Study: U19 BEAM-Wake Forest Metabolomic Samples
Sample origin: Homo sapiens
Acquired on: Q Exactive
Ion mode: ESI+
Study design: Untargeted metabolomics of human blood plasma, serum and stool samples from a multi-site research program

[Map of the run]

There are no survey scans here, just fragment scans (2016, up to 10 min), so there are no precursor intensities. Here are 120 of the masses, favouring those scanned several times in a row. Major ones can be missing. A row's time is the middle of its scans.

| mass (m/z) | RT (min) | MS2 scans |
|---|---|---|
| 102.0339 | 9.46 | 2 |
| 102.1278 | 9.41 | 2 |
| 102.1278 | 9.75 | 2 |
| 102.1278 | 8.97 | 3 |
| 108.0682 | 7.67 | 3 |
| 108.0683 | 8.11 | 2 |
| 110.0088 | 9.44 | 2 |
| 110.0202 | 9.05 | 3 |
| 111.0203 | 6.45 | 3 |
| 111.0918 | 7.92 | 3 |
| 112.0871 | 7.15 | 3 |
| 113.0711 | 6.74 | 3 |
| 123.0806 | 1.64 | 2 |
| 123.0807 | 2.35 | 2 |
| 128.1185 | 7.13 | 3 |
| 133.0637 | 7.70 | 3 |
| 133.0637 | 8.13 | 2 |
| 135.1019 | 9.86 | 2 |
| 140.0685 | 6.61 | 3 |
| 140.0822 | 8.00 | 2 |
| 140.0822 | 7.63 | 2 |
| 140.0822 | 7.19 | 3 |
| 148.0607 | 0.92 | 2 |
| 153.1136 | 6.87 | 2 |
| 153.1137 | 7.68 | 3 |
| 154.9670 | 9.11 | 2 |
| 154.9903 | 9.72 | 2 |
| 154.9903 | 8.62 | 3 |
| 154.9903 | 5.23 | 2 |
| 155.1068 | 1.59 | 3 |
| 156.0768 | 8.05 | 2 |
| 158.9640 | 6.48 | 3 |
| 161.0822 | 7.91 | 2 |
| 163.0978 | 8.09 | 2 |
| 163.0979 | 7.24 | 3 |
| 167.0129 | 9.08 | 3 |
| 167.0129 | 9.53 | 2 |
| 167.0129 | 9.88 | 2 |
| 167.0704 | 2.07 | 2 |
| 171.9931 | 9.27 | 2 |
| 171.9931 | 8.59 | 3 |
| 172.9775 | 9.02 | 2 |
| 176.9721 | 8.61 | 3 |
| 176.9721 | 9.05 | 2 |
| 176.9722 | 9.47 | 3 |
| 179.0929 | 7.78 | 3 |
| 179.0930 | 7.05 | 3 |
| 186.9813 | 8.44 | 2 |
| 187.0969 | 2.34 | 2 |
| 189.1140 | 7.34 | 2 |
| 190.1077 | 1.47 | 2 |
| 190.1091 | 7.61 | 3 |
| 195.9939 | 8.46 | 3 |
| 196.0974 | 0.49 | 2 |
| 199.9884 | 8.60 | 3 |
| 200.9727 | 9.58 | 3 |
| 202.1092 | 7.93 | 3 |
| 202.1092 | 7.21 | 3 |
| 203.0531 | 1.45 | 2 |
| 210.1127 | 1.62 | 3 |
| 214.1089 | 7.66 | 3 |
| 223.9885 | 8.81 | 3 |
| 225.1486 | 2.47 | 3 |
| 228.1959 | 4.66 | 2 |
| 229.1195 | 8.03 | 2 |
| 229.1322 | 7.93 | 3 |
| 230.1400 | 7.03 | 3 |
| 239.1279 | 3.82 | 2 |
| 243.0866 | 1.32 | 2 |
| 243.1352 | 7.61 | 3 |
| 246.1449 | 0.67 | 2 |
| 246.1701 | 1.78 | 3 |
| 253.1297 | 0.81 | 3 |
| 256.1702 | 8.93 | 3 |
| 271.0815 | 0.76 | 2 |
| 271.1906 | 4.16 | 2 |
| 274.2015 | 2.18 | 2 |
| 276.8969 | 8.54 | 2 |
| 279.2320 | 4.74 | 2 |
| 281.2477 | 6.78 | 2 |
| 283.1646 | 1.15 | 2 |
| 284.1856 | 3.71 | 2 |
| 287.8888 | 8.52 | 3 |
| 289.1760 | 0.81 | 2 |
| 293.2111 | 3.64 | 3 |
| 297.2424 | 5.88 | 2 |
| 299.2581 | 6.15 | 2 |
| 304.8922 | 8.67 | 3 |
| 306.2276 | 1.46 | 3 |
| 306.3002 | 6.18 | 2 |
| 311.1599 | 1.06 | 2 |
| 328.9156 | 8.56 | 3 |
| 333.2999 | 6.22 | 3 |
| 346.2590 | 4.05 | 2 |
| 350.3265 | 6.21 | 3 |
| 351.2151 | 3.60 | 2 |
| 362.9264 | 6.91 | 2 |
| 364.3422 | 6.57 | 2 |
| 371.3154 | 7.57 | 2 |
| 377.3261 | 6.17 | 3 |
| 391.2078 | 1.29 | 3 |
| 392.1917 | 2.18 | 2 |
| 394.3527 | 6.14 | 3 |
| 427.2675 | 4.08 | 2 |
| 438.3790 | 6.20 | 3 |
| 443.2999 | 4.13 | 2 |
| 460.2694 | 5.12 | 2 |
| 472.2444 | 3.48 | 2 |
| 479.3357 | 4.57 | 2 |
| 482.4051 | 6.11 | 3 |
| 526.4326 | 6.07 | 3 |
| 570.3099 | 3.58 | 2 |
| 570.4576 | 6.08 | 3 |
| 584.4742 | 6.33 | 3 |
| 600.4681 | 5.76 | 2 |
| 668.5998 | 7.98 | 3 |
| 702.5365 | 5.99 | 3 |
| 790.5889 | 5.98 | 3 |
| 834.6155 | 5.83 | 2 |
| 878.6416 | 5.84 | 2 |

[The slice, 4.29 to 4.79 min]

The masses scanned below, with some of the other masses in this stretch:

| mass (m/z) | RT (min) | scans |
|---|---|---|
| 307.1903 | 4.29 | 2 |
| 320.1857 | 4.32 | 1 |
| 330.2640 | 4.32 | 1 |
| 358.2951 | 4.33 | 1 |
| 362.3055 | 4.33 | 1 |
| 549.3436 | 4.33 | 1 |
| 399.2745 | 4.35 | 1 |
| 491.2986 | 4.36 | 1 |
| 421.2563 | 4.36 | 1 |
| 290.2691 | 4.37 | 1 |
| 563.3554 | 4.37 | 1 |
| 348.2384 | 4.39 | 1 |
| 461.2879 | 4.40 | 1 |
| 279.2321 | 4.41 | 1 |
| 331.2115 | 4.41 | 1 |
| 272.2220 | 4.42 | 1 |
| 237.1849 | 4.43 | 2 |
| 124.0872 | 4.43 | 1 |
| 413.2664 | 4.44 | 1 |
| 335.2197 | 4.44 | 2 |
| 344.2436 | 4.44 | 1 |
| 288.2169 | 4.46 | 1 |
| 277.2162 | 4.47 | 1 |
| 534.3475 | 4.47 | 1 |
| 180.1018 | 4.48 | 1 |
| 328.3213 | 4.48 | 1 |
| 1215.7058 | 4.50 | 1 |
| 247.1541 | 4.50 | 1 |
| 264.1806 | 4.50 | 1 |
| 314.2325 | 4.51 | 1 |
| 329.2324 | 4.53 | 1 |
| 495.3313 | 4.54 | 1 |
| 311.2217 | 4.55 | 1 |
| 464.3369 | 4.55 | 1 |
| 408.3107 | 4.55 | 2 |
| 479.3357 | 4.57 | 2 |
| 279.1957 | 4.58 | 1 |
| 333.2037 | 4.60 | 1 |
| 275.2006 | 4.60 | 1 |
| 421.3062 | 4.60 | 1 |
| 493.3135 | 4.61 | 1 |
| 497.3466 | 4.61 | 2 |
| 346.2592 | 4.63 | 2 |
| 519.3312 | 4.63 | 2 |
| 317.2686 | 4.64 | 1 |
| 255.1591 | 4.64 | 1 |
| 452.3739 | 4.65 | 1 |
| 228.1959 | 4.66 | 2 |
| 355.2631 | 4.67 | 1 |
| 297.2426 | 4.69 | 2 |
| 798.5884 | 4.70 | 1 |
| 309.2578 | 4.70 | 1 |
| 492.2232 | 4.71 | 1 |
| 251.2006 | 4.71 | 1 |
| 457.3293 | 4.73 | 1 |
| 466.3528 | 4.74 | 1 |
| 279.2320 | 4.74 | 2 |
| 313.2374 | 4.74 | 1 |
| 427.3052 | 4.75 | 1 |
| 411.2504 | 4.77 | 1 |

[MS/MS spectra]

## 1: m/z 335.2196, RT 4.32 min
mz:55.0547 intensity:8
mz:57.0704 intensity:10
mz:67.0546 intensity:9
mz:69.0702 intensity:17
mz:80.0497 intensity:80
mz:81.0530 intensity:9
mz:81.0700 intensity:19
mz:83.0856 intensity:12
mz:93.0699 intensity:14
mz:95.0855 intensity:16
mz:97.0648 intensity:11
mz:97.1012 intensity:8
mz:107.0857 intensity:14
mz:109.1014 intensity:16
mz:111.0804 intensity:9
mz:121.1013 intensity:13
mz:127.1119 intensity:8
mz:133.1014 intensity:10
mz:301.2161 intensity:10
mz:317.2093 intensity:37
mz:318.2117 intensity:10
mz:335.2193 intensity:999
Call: Likely formula C18H32O4 ([M+Na]+, ion C18H32NaO4+).
Fragment ions:
- 335.2193 C18H32NaO4+ precursor
- 317.2093 C18H30NaO3+ (loss of H2O)
- 133.1014 C10H13+
- 127.1119 C8H15O+
- 121.1013 C9H13+
- 111.0804 C7H11O+
- 109.1014 C8H13+
- 107.0857 C8H11+
- 97.1012 C7H13+
- 97.0648 C6H9O+
- 95.0855 C7H11+
- 93.0699 C7H9+
- 83.0856 C6H11+
- 81.0700 C6H9+
- 69.0702 C5H9+
- 67.0546 C5H7+
- 57.0704 C4H9+
- 55.0547 C4H7+

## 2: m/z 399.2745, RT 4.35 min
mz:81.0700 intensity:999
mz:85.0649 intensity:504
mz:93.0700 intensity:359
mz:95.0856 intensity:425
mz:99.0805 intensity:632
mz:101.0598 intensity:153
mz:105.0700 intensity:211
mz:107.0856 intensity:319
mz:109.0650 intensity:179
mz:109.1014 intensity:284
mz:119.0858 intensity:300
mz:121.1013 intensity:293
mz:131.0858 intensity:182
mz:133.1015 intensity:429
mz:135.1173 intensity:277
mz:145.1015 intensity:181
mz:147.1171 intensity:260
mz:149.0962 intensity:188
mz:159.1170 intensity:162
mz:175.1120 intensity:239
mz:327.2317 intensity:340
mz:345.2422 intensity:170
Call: Likely formula C22H38O6 ([M+H]+, ion C22H39O6+).
Fragment ions:
- 345.2422 C22H33O3+ (loss of 3 H2O)
- 327.2317 C22H31O2+
- 175.1120 C12H15O+
- 159.1170 C12H15+
- 149.0962 C10H13O+
- 147.1171 C11H15+
- 145.1015 C11H13+
- 135.1173 C10H15+
- 133.1015 C10H13+
- 131.0858 C10H11+
- 121.1013 C9H13+
- 119.0858 C9H11+
- 109.1014 C8H13+
- 109.0650 C7H9O+
- 107.0856 C8H11+
- 105.0700 C8H9+
- 101.0598 C5H9O2+
- 99.0805 C6H11O+
- 95.0856 C7H11+
- 93.0700 C7H9+
- 85.0649 C5H9O+
- 81.0700 C6H9+

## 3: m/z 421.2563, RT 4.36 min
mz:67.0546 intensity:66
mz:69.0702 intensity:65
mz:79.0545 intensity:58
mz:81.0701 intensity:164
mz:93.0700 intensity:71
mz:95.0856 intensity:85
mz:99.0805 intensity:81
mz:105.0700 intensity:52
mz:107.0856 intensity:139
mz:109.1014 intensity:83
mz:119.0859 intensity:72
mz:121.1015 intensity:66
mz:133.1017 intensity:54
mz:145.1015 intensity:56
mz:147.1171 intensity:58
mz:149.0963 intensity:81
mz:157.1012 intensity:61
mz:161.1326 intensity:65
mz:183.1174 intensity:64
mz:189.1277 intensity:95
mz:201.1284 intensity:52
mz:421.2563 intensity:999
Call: Elutes with scan 2, and together they fit one molecule, C22H38O6, as [M+H]+ there and [M+Na]+ here. Going by this scan only: Fragments with one fitting formula: 161.1326 C12H17+, 157.1012 C12H13+, 149.0963 C10H13O+, 147.1171 C11H15+, 145.1015 C11H13+, 133.1017 C10H13+, 121.1015 C9H13+, 119.0859 C9H11+, 109.1014 C8H13+, 107.0856 C8H11+, 105.0700 C8H9+, 99.0805 C6H11O+, 95.0856 C7H11+, 93.0700 C7H9+, 81.0701 C6H9+, 79.0545 C6H7+, 69.0702 C5H9+, 67.0546 C5H7+. No confident formula. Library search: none.

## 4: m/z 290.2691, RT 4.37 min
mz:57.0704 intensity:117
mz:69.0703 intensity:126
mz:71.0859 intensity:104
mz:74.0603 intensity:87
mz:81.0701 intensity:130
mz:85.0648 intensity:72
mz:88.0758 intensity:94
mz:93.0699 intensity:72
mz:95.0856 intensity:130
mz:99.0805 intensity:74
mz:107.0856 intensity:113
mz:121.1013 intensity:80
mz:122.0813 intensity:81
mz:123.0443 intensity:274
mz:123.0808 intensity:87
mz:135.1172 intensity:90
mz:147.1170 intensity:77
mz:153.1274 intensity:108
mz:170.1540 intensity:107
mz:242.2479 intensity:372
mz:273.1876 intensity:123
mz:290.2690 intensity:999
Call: Best ion formula, uncertain: C16H36NO3+.
Fragment ions:
- 290.2690 C16H36NO3+ precursor
- 242.2479 C15H32NO+ (loss of CH4O2)
- 153.1274 C10H17O+
- 147.1170 C11H15+
- 135.1172 C10H15+
- 123.0808 C8H11O+
- 122.0813 C4H12NO3+
- 121.1013 C9H13+
- 107.0856 C8H11+
- 99.0805 C6H11O+
- 95.0856 C7H11+
- 93.0699 C7H9+
- 88.0758 C4H10NO+
- 85.0648 C5H9O+
- 81.0701 C6H9+
- 74.0603 C3H8NO+
- 71.0859 C5H11+
- 69.0703 C5H9+
- 57.0704 C4H9+
Possible structures for C16H36NO3 [M]+ (probability):
- 0.22 dodecyl-hydroxy-bis(2-hydroxyethyl)azanium, CCCCCCCCCCCC[N+](O)(CCO)CCO
- 0.03 CCCCCCCCCCCC[N+](CO)(CO)CCO (in silico)
- 0.75 something else

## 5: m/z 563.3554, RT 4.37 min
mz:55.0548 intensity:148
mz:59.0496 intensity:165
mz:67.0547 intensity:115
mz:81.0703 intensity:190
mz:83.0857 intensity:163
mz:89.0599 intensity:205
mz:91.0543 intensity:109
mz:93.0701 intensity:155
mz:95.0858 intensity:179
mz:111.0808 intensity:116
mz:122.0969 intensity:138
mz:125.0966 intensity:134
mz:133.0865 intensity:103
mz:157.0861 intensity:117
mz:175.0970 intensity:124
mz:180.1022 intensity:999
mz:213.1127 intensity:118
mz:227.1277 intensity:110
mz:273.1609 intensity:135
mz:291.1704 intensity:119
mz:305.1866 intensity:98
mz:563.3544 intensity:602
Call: Best ion formula, uncertain: C30H52NaO8+. This ion alone may not settle the call.
Fragment ions:
- 563.3544 C30H52NaO8+ precursor
- 227.1277 C12H19O4+
- 213.1127 C11H17O4+
- 175.0970 C8H15O4+
- 157.0861 C8H13O3+
- 125.0966 C8H13O+
- 111.0808 C7H11O+
- 95.0858 C7H11+
- 93.0701 C7H9+
- 91.0543 C7H7+
- 83.0857 C6H11+
- 81.0703 C6H9+
- 67.0547 C5H7+
- 59.0496 C3H7O+
- 55.0548 C4H7+

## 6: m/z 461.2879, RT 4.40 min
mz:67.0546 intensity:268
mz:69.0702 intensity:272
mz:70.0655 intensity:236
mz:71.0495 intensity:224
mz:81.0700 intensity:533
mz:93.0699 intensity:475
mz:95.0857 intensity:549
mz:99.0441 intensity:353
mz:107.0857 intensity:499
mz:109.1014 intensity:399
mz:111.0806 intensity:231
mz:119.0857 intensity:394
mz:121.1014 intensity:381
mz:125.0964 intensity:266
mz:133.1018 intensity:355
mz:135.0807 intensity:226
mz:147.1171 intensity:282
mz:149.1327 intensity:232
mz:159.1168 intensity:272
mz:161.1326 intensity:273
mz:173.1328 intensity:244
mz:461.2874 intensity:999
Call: Fragments with one fitting formula: 173.1328 C13H17+, 161.1326 C12H17+, 159.1168 C12H15+, 149.1327 C11H17+, 147.1171 C11H15+, 135.0807 C9H11O+, 133.1018 C10H13+, 125.0964 C8H13O+, 121.1014 C9H13+, 119.0857 C9H11+, 111.0806 C7H11O+, 109.1014 C8H13+, 107.0857 C8H11+, 99.0441 C5H7O2+, 95.0857 C7H11+, 93.0699 C7H9+, 81.0700 C6H9+, 71.0495 C4H7O+, 70.0655 C4H8N+, 69.0702 C5H9+, 67.0546 C5H7+. Commonly read as 70.0655 (proline immonium), though other structures fit. No confident formula. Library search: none.

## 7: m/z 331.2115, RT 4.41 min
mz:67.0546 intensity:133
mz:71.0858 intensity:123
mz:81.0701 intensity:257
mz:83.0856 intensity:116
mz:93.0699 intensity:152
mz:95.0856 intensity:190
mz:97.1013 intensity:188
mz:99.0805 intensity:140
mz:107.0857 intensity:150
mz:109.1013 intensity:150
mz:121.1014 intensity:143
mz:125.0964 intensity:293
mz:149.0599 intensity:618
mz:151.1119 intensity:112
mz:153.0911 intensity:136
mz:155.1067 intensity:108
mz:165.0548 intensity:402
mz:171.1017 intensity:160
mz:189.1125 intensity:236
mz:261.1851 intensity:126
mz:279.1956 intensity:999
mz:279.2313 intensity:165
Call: Likely formula C17H30O6 ([M+H]+, ion C17H31O6+).
Fragment ions:
- 189.1125 C9H17O4+
- 171.1017 C9H15O3+
- 165.0548 C9H9O3+
- 155.1067 C9H15O2+
- 153.0911 C9H13O2+
- 151.1119 C10H15O+
- 149.0599 C9H9O2+
- 125.0964 C8H13O+
- 121.1014 C9H13+
- 109.1013 C8H13+
- 107.0857 C8H11+
- 99.0805 C6H11O+
- 97.1013 C7H13+
- 95.0856 C7H11+
- 93.0699 C7H9+
- 83.0856 C6H11+
- 81.0701 C6H9+
- 71.0858 C5H11+
- 67.0546 C5H7+

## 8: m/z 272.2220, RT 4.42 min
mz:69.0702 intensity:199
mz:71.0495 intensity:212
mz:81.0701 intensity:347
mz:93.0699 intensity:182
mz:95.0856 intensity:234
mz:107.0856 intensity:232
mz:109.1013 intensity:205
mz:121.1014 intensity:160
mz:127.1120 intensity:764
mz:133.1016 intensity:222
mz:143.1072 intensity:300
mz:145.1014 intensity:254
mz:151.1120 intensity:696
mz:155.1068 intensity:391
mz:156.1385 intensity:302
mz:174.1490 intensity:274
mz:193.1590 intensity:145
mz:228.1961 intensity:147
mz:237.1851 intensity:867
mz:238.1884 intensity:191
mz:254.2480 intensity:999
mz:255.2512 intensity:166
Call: The ion is C15H30NO3+.
Fragment ions:
- 237.1851 C15H25O2+ (loss of H2O + NH3)
- 228.1961 C13H26NO2+ (loss of C2H4O)
- 193.1590 C13H21O+
- 174.1490 C9H20NO2+ (loss of C6H10O)
- 156.1385 C9H18NO+
- 155.1068 C9H15O2+
- 145.1014 C11H13+
- 143.1072 C8H15O2+
- 133.1016 C10H13+
- 127.1120 C8H15O+
- 121.1014 C9H13+
- 109.1013 C8H13+
- 107.0856 C8H11+
- 95.0856 C7H11+
- 93.0699 C7H9+
- 81.0701 C6H9+
- 71.0495 C4H7O+
- 69.0702 C5H9+

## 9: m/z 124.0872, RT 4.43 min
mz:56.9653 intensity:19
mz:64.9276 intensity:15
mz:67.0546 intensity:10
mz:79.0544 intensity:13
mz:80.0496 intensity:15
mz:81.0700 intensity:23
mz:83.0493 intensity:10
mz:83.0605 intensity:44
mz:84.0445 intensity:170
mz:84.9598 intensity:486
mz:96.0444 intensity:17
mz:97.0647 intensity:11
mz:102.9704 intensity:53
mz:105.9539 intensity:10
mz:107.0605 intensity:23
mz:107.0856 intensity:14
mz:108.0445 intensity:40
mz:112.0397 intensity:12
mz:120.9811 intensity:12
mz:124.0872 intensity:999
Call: Best ion formula, uncertain: C6H10N3+. This spectrum alone may not be enough to confirm it.

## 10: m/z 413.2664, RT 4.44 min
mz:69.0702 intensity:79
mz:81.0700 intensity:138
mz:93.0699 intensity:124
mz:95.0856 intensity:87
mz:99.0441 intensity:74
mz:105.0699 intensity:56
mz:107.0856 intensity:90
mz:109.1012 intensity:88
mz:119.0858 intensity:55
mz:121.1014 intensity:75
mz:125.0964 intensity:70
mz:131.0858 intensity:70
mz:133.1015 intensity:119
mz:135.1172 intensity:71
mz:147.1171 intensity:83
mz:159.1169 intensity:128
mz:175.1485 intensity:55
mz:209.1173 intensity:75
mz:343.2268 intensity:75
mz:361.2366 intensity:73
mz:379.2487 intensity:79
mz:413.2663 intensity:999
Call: Best ion formula, uncertain: C24H38NaO4+.
Fragment ions:
- 413.2663 C24H38NaO4+ precursor
- 361.2366 C20H34NaO4+ (loss of C4H4)
- 343.2268 C22H31O3+
- 209.1173 C12H17O3+
- 175.1485 C13H19+
- 159.1169 C12H15+
- 147.1171 C11H15+
- 135.1172 C10H15+
- 133.1015 C10H13+
- 131.0858 C10H11+
- 125.0964 C8H13O+
- 121.1014 C9H13+
- 119.0858 C9H11+
- 109.1012 C8H13+
- 107.0856 C8H11+
- 105.0699 C8H9+
- 99.0441 C5H7O2+
- 95.0856 C7H11+
- 93.0699 C7H9+
- 81.0700 C6H9+
- 69.0702 C5H9+
Possible structures for C24H38O4 [M+Na]+ (probability):
- 0.26 3a,7k-chenodeoxy-cholic-acid, CC(CCC(=O)O)C1CCC2C3C(=O)CC4CC(O)CCC4(C)C3CCC12C
- 0.74 something else

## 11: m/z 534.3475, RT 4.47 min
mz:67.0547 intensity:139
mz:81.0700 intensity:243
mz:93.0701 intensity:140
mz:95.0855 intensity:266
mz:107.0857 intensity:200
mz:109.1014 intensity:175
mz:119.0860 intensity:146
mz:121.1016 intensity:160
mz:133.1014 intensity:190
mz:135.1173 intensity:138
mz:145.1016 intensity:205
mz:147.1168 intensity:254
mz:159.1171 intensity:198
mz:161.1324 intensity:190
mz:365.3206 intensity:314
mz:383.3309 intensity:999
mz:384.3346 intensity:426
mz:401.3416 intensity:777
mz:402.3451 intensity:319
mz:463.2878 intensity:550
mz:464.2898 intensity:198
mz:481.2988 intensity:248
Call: Likely formula C27H48O7S ([M+NH4]+, ion C27H52NO7S+). Class: Steroids and steroid derivatives.
Fragment ions:
- 481.2988 C27H45O5S+ (loss of 2 H2O + NH3)
- 463.2878 C27H43O4S+
- 161.1324 C12H17+
- 159.1171 C12H15+
- 147.1168 C11H15+
- 145.1016 C11H13+
- 135.1173 C10H15+
- 133.1014 C10H13+
- 121.1016 C9H13+
- 119.0860 C9H11+
- 109.1014 C8H13+
- 107.0857 C8H11+
- 95.0855 C7H11+
- 93.0701 C7H9+
- 81.0700 C6H9+
- 67.0547 C5H7+
Possible structures for C27H48O7S [M+NH4]+ (probability):
- 0.13 CC(CCCC(C)C1CCC2C3C(O)CC4CC(O)CCC4(C)C3CC(O)C12C)COS(=O)(=O)O (in silico)
- 0.87 something else

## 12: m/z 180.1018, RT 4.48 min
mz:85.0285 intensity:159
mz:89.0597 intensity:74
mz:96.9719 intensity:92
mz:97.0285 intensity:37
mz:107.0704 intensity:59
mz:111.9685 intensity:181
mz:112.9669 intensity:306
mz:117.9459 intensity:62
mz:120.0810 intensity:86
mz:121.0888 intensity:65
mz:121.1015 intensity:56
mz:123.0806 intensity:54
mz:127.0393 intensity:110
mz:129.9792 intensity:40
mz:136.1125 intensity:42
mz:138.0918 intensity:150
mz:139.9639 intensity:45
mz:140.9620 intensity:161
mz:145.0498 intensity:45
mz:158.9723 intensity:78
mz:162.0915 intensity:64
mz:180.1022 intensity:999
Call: Neutral losses: H2O to 162.0915, C2H2O to 138.0918, CO2 to 136.1125, C2H4O2 to 120.0810. Fragments with one fitting formula: 138.0918 C8H12NO+, 136.1125 C9H14N+, 123.0806 C8H11O+, 121.1015 C9H13+, 120.0810 C8H10N+, 97.0285 C5H5O2+, 85.0285 C4H5O2+. Commonly read as 120.0810 (phenylalanine immonium), though other structures fit. No confident formula. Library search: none.

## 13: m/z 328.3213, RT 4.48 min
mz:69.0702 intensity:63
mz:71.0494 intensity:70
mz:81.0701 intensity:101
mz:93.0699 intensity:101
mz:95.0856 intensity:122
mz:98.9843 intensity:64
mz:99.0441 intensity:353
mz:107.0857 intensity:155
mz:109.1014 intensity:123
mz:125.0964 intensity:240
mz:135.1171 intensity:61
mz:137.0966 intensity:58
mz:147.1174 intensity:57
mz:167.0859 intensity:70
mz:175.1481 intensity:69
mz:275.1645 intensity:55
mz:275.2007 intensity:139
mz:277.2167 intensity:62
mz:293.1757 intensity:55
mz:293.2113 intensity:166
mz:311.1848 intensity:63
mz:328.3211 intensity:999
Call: Best ion formula, uncertain: C20H42NO2+.
Fragment ions:
- 328.3211 C20H42NO2+ precursor
- 175.1481 C13H19+
- 147.1174 C11H15+
- 137.0966 C9H13O+
- 135.1171 C10H15+
- 125.0964 C8H13O+
- 109.1014 C8H13+
- 107.0857 C8H11+
- 99.0441 C5H7O2+
- 95.0856 C7H11+
- 93.0699 C7H9+
- 81.0701 C6H9+
- 71.0494 C4H7O+
- 69.0702 C5H9+

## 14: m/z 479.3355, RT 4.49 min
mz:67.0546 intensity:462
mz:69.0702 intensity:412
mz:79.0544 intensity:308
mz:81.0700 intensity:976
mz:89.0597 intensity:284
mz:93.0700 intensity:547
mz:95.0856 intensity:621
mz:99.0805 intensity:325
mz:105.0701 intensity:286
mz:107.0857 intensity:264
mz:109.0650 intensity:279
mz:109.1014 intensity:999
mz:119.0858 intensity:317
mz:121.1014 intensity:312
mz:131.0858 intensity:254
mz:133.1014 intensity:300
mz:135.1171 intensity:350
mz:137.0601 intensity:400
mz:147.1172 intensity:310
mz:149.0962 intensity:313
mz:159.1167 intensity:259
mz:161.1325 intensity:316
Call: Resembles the [M+H]+ spectrum of Ergosta-7,24(28)-dien-6-one, 2,3,14,20,22-pentahydroxy-, (2beta,3beta,5beta,22R)- (C=C(CC(O)C(C)(O)C1CCC2(O)C3=CC(=O)C4CC(O)C(O)CC4(C)C3CCC12C)C(C)C, m/z 477.3211); the precursor differs by +H2. Formula C28H46O6, [M+H]+. The scaffold is a hypothesis.
Fragment ions:
- 161.1325 C12H17+
- 159.1167 C12H15+
- 149.0962 C10H13O+
- 147.1172 C11H15+
- 135.1171 C10H15+
- 133.1014 C10H13+
- 131.0858 C10H11+
- 121.1014 C9H13+
- 119.0858 C9H11+
- 109.1014 C8H13+
- 109.0650 C7H9O+
- 107.0857 C8H11+
- 105.0701 C8H9+
- 99.0805 C6H11O+
- 95.0856 C7H11+
- 93.0700 C7H9+
- 81.0700 C6H9+
- 79.0544 C6H7+
- 69.0702 C5H9+
- 67.0546 C5H7+

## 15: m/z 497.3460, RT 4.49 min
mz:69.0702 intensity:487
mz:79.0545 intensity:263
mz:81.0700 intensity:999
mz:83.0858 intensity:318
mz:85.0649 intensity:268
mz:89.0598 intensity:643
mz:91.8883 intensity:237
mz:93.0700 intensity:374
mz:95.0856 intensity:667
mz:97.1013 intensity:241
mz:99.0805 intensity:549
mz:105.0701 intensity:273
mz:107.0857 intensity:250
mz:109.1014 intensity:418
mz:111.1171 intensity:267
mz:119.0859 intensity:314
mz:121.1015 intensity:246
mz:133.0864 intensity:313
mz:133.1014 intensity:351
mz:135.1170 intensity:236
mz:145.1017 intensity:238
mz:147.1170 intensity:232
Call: Best ion formula, uncertain: C28H49O7+. This ion alone may not settle the call.
Fragment ions:
- 147.1170 C11H15+
- 145.1017 C11H13+
- 135.1170 C10H15+
- 133.1014 C10H13+
- 121.1015 C9H13+
- 119.0859 C9H11+
- 111.1171 C8H15+
- 109.1014 C8H13+
- 107.0857 C8H11+
- 105.0701 C8H9+
- 99.0805 C6H11O+
- 97.1013 C7H13+
- 95.0856 C7H11+
- 93.0700 C7H9+
- 85.0649 C5H9O+
- 83.0858 C6H11+
- 81.0700 C6H9+
- 79.0545 C6H7+
- 69.0702 C5H9+

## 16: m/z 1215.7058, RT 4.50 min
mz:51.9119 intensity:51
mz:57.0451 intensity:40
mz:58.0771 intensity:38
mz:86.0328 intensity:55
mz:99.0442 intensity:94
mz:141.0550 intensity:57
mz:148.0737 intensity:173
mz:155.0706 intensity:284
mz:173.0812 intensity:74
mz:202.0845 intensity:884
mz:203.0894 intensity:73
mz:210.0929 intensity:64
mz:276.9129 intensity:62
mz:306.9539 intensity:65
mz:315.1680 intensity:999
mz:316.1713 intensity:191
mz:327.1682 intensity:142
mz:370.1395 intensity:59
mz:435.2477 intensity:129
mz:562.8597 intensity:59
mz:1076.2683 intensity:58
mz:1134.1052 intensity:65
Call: Best ion formula, uncertain: C66H96N8NaO12+. Class: Tetrapyrroles and derivatives.
Fragment ions:
- 173.0812 C8H13O4+
- 155.0706 C8H11O3+
- 148.0737 C7H11NNaO+
- 141.0550 C7H9O3+
- 99.0442 C5H7O2+

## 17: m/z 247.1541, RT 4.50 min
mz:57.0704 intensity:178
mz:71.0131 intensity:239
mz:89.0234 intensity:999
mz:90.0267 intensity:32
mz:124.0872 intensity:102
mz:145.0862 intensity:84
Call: Tentatively dibutyl (s)-malate, CCCCOC(=O)CC(O)C(=O)OCCCC (C12H22O5, [M+H]+). Class: Hydroxy acids and derivatives.
Fragment ions:
- 145.0862 C7H13O3+
- 89.0234 C3H5O3+
- 71.0131 C3H3O2+
- 57.0704 C4H9+
Possible structures for C12H22O5 [M+H]+ (probability):
- 0.67 dibutyl (s)-malate, CCCCOC(=O)CC(O)C(=O)OCCCC
- 0.33 something else

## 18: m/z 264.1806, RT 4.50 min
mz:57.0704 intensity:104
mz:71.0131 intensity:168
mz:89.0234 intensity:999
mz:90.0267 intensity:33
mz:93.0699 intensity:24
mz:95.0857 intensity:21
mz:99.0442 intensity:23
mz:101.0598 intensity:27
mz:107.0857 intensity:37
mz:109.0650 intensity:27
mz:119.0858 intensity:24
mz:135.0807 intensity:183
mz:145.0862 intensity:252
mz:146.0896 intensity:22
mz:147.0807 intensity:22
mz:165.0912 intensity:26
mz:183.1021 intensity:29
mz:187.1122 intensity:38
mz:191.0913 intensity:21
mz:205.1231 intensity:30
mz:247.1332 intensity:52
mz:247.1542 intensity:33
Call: Appears at about the same time as scan 17, and the two masses fit one molecule, C12H22O5, as [M+H]+ there and [M+NH4]+ here. Likely dibutyl (s)-malate, CCCCOC(=O)CC(O)C(=O)OCCCC (C12H22O5, [M+NH4]+).
Fragment ions:
- 145.0862 C7H13O3+
- 135.0807 C9H11O+
- 89.0234 C3H5O3+
- 71.0131 C3H3O2+
- 57.0704 C4H9+ from *CCCC
Possible structures for C12H22O5 [M+NH4]+ (probability):
- 0.71 dibutyl (s)-malate, CCCCOC(=O)CC(O)C(=O)OCCCC
- 0.29 something else

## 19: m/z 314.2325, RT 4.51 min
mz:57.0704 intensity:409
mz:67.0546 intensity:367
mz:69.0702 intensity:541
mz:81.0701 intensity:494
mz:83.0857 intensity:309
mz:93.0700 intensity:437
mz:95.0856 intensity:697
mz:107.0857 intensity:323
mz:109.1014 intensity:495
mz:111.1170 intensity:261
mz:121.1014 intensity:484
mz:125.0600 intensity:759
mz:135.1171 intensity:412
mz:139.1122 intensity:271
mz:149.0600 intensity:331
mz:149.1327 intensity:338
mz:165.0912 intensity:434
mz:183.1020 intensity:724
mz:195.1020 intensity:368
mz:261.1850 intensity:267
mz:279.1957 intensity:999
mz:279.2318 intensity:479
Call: Best ion formula, uncertain: C17H32NO4+.
Fragment ions:
- 279.1957 C17H27O3+ (loss of H2O + NH3)
- 261.1850 C17H25O2+ (loss of 2 H2O + NH3)
- 183.1020 C10H15O3+
- 165.0912 C10H13O2+
- 149.1327 C11H17+
- 149.0600 C9H9O2+
- 139.1122 C9H15O+
- 135.1171 C10H15+
- 125.0600 C7H9O2+
- 121.1014 C9H13+
- 111.1170 C8H15+
- 109.1014 C8H13+
- 107.0857 C8H11+
- 95.0856 C7H11+
- 93.0700 C7H9+
- 83.0857 C6H11+
- 81.0701 C6H9+
- 69.0702 C5H9+
- 67.0546 C5H7+
- 57.0704 C4H9+

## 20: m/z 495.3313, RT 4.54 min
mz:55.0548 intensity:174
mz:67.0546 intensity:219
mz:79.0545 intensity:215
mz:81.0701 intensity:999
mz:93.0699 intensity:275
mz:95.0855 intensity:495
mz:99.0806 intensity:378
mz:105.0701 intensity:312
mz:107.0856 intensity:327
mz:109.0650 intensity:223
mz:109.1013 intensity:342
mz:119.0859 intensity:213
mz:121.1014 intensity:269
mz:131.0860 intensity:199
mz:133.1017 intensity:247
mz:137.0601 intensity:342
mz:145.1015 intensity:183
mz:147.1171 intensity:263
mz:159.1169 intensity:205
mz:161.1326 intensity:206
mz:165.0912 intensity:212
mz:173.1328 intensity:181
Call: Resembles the [M+H]+ spectrum of carbenoxolone (CC1(C(=O)O)CCC2(C)CCC3(C)C(=CC(=O)C4C5(C)CCC(OC(=O)CCC(=O)O)C(C)(C)C5CCC43C)C2C1, m/z 571.3629); the precursor differs by -C6H4. That gives C28H46O7 ([M+H]+). The formula is firmer than the structure.
Fragment ions:
- 173.1328 C13H17+
- 161.1326 C12H17+
- 159.1169 C12H15+
- 147.1171 C11H15+
- 145.1015 C11H13+
- 133.1017 C10H13+
- 131.0860 C10H11+
- 121.1014 C9H13+
- 119.0859 C9H11+
- 109.1013 C8H13+
- 109.0650 C7H9O+
- 107.0856 C8H11+
- 105.0701 C8H9+
- 99.0806 C6H11O+
- 95.0855 C7H11+
- 93.0699 C7H9+
- 81.0701 C6H9+
- 79.0545 C6H7+
- 67.0546 C5H7+
- 55.0548 C4H7+

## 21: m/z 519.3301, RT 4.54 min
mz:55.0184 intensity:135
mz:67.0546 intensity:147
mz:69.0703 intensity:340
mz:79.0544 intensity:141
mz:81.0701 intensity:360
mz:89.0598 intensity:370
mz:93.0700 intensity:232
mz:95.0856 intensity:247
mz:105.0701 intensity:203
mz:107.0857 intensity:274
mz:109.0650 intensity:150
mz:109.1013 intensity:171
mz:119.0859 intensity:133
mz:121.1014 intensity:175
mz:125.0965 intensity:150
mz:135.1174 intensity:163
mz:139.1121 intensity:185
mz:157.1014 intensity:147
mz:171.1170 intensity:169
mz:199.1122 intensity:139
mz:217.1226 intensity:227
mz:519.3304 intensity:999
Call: Level 4: C30H47O7+.
Fragment ions:
- 519.3304 C30H47O7+ precursor
- 217.1226 C14H17O2+
- 199.1122 C14H15O+
- 171.1170 C13H15+
- 157.1014 C12H13+
- 139.1121 C9H15O+
- 135.1174 C10H15+
- 125.0965 C8H13O+
- 121.1014 C9H13+
- 119.0859 C9H11+
- 109.1013 C8H13+
- 109.0650 C7H9O+
- 107.0857 C8H11+
- 105.0701 C8H9+
- 95.0856 C7H11+
- 93.0700 C7H9+
- 81.0701 C6H9+
- 79.0544 C6H7+
- 69.0703 C5H9+
- 67.0546 C5H7+
- 55.0184 C3H3O+

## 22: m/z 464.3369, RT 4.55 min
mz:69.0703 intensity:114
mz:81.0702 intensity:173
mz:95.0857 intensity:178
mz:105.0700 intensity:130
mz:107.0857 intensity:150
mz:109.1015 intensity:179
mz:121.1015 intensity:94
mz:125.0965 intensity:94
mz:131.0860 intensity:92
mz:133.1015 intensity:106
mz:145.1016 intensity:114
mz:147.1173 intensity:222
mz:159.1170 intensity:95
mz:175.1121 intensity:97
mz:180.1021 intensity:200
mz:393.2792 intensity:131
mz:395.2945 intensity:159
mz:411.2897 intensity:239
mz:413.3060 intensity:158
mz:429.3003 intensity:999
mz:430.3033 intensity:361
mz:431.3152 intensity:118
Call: Best ion formula, uncertain: C27H46NO5+.
Fragment ions:
- 429.3003 C27H41O4+ (loss of H2O + NH3)
- 411.2897 C27H39O3+ (loss of 2 H2O + NH3)
- 393.2792 C27H37O2+
- 180.1021 C10H14NO2+
- 175.1121 C12H15O+
- 159.1170 C12H15+
- 147.1173 C11H15+
- 145.1016 C11H13+
- 133.1015 C10H13+
- 131.0860 C10H11+
- 125.0965 C8H13O+
- 121.1015 C9H13+
- 109.1015 C8H13+
- 107.0857 C8H11+
- 105.0700 C8H9+
- 95.0857 C7H11+
- 81.0702 C6H9+
- 69.0703 C5H9+

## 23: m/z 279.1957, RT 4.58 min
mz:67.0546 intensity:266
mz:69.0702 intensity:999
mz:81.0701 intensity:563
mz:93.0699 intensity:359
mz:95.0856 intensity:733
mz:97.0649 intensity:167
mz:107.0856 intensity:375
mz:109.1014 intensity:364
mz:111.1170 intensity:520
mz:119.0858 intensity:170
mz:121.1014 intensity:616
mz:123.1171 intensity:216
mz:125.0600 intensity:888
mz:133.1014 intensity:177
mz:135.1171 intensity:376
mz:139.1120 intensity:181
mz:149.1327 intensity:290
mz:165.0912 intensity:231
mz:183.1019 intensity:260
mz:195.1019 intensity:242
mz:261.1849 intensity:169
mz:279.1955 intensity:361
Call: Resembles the [M+H]+ spectrum of b-Caryophyllene oxide (C=C1CCC2OC2(C)CCC2C1CC2(C)C, m/z 221.1900); the precursor differs by +C2H2O2. That gives C17H26O3 ([M+H]+). The link is tentative.
Fragment ions:
- 279.1955 C17H27O3+ precursor
- 261.1849 C17H25O2+ (loss of H2O)
- 195.1019 C11H15O3+ (loss of C6H12)
- 183.1019 C10H15O3+ (loss of C7H12)
- 165.0912 C10H13O2+
- 149.1327 C11H17+
- 135.1171 C10H15+
- 133.1014 C10H13+
- 125.0600 C7H9O2+
- 123.1171 C9H15+
- 121.1014 C9H13+
- 119.0858 C9H11+
- 109.1014 C8H13+
- 107.0856 C8H11+
- 97.0649 C6H9O+
- 95.0856 C7H11+
- 93.0699 C7H9+
- 81.0701 C6H9+
- 69.0702 C5H9+
- 67.0546 C5H7+

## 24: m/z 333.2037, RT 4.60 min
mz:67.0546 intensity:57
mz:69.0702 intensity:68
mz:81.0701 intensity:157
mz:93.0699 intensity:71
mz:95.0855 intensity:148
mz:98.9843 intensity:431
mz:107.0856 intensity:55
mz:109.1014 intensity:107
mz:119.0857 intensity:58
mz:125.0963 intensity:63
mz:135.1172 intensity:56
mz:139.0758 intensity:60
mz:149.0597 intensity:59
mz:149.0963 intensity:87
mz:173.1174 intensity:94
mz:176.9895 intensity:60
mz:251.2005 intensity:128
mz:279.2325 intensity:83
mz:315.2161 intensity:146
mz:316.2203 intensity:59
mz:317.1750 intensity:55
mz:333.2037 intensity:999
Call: Likely formula C18H30O4 ([M+Na]+, ion C18H30NaO4+). This scan alone may not settle the call.
Fragment ions:
- 333.2037 C18H30NaO4+ precursor
- 251.2005 C16H27O2+ (loss of C2H3NaO2)
- 173.1174 C9H17O3+
- 149.0963 C10H13O+
- 149.0597 C9H9O2+
- 139.0758 C8H11O2+
- 135.1172 C10H15+
- 125.0963 C8H13O+
- 119.0857 C9H11+
- 109.1014 C8H13+
- 107.0856 C8H11+
- 95.0855 C7H11+
- 93.0699 C7H9+
- 81.0701 C6H9+
- 69.0702 C5H9+
- 67.0546 C5H7+

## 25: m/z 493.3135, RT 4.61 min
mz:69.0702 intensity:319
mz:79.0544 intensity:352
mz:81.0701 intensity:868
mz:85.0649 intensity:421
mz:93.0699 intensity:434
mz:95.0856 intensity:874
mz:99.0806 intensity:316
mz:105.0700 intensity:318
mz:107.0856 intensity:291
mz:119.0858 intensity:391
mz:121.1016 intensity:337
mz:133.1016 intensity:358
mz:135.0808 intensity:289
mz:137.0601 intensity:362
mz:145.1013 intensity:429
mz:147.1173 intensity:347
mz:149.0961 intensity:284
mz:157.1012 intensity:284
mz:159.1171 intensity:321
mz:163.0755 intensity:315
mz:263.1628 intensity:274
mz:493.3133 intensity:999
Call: Fragments with one fitting formula: 159.1171 C12H15+, 157.1012 C12H13+, 149.0961 C10H13O+, 147.1173 C11H15+, 145.1013 C11H13+, 137.0601 C8H9O2+, 135.0808 C9H11O+, 133.1016 C10H13+, 121.1016 C9H13+, 119.0858 C9H11+, 107.0856 C8H11+, 105.0700 C8H9+, 99.0806 C6H11O+, 95.0856 C7H11+, 93.0699 C7H9+, 85.0649 C5H9O+, 81.0701 C6H9+, 79.0544 C6H7+, 69.0702 C5H9+. Tentative formulas, best first: C26H46NaO7+, score 0.27. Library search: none.

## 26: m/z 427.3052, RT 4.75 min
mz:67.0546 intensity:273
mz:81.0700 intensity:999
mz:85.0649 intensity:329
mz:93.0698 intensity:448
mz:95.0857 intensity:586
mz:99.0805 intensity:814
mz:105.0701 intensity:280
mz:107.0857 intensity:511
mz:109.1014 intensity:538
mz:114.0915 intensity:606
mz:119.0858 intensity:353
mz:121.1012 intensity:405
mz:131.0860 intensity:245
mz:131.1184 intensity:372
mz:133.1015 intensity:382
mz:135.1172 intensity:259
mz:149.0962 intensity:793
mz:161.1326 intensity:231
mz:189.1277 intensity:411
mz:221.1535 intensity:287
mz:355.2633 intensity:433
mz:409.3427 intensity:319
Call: Likely formula C24H42O6 ([M+H]+, ion C24H43O6+).
Fragment ions:
- 355.2633 C24H35O2+
- 221.1535 C14H21O2+
- 189.1277 C13H17O+
- 161.1326 C12H17+
- 149.0962 C10H13O+
- 135.1172 C10H15+
- 133.1015 C10H13+
- 131.0860 C10H11+
- 121.1012 C9H13+
- 119.0858 C9H11+
- 109.1014 C8H13+
- 107.0857 C8H11+
- 105.0701 C8H9+
- 99.0805 C6H11O+
- 95.0857 C7H11+
- 93.0698 C7H9+
- 85.0649 C5H9O+
- 81.0700 C6H9+
- 67.0546 C5H7+

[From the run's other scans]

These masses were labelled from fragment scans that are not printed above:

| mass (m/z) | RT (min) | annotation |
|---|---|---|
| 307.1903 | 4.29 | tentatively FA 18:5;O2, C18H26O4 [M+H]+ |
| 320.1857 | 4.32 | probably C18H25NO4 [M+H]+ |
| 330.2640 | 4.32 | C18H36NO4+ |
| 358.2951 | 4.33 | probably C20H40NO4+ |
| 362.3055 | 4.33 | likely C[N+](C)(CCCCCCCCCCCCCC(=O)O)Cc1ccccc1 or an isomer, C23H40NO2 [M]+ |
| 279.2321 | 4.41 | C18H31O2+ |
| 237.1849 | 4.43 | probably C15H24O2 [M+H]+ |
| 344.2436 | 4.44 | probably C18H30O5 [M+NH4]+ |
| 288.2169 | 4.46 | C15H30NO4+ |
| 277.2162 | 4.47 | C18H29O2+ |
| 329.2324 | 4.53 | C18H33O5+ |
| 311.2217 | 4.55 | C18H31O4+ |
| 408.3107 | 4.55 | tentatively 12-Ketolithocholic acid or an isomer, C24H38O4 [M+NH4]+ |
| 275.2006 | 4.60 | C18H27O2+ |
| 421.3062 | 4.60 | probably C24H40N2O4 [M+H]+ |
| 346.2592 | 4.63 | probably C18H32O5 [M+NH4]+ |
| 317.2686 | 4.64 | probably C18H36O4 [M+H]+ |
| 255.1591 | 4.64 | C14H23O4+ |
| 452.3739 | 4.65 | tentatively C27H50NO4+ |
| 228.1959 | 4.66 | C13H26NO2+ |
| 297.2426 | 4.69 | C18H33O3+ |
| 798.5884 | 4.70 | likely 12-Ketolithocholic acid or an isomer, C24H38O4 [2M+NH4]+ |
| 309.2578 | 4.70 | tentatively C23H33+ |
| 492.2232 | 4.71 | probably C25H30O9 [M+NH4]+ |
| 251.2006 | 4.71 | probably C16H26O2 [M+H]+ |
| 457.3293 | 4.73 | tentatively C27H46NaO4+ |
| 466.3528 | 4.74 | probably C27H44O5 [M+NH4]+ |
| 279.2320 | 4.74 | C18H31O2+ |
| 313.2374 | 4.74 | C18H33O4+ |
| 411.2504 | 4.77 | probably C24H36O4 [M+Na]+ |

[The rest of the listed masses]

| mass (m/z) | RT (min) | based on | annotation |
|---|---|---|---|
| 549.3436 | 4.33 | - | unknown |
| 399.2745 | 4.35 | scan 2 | probably C22H38O6 [M+H]+ |
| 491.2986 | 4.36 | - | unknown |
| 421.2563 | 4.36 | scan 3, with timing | probably [M+Na]+ of the molecule that gives 399.2745 (C22H38O6) |
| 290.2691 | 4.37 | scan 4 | tentatively C16H36NO3+ |
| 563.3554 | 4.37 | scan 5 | tentatively C30H52NaO8+ |
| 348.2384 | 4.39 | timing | probably [M+NH4]+ of the molecule that gives 331.2115 (C17H30O6) |
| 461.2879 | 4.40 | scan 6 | unknown |
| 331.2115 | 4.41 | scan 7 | probably C17H30O6 [M+H]+ |
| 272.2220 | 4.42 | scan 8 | C15H30NO3+ |
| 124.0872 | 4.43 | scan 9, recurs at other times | tentatively C6H10N3+ (perhaps background, or a peak's tail) |
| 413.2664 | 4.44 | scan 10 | tentatively C24H38NaO4+ |
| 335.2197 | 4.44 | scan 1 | probably C18H32O4 [M+Na]+ |
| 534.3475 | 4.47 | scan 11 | probably C27H48O7S [M+NH4]+ |
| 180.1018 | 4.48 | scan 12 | unknown |
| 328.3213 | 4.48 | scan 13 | tentatively C20H42NO2+ |
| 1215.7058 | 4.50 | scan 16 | tentatively C66H96N8NaO12+ |
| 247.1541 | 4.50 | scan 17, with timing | probably [M+H]+ of the molecule that gives 264.1806 (likely dibutyl (s)-malate), usually a lab contaminant |
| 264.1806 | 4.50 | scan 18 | likely dibutyl (s)-malate, C12H22O5 [M+NH4]+, usually a lab contaminant |
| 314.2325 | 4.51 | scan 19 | tentatively C17H32NO4+ |
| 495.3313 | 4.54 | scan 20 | probably C28H46O7 [M+H]+ |
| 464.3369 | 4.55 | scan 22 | tentatively C27H46NO5+ |
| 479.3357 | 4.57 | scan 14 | probably C28H46O6 [M+H]+ |
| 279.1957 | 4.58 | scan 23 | probably C17H26O3 [M+H]+ |
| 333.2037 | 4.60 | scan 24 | probably C18H30O4 [M+Na]+ |
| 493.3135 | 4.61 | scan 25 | unknown |
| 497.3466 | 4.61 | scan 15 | tentatively C28H49O7+ |
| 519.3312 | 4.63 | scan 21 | C30H47O7+ |
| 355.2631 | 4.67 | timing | probably [M+H-2H2O]+ of the molecule that gives 798.5884 (likely 12-Ketolithocholic acid or an isomer) |
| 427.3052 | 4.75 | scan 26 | probably C24H42O6 [M+H]+ |

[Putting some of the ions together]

- At 4.35 min, 2 masses probably come from one molecule, C22H38O6: 399.2745 [M+H]+ and 421.2563 [M+Na]+.
- At 4.41 min, 2 masses probably come from one molecule, C17H30O6: 331.2115 [M+H]+ and 348.2384 [M+NH4]+.
- At 4.50 min, 2 masses probably come from one molecule, likely dibutyl (s)-malate (C12H22O5), usually a lab contaminant: 264.1806 [M+NH4]+ and 247.1541 [M+H]+.
- At 4.70 min, 2 masses probably come from one molecule, likely 12-Ketolithocholic acid or an isomer (C24H38O4): 798.5884 [2M+NH4]+ and 355.2631 [M+H-2H2O]+.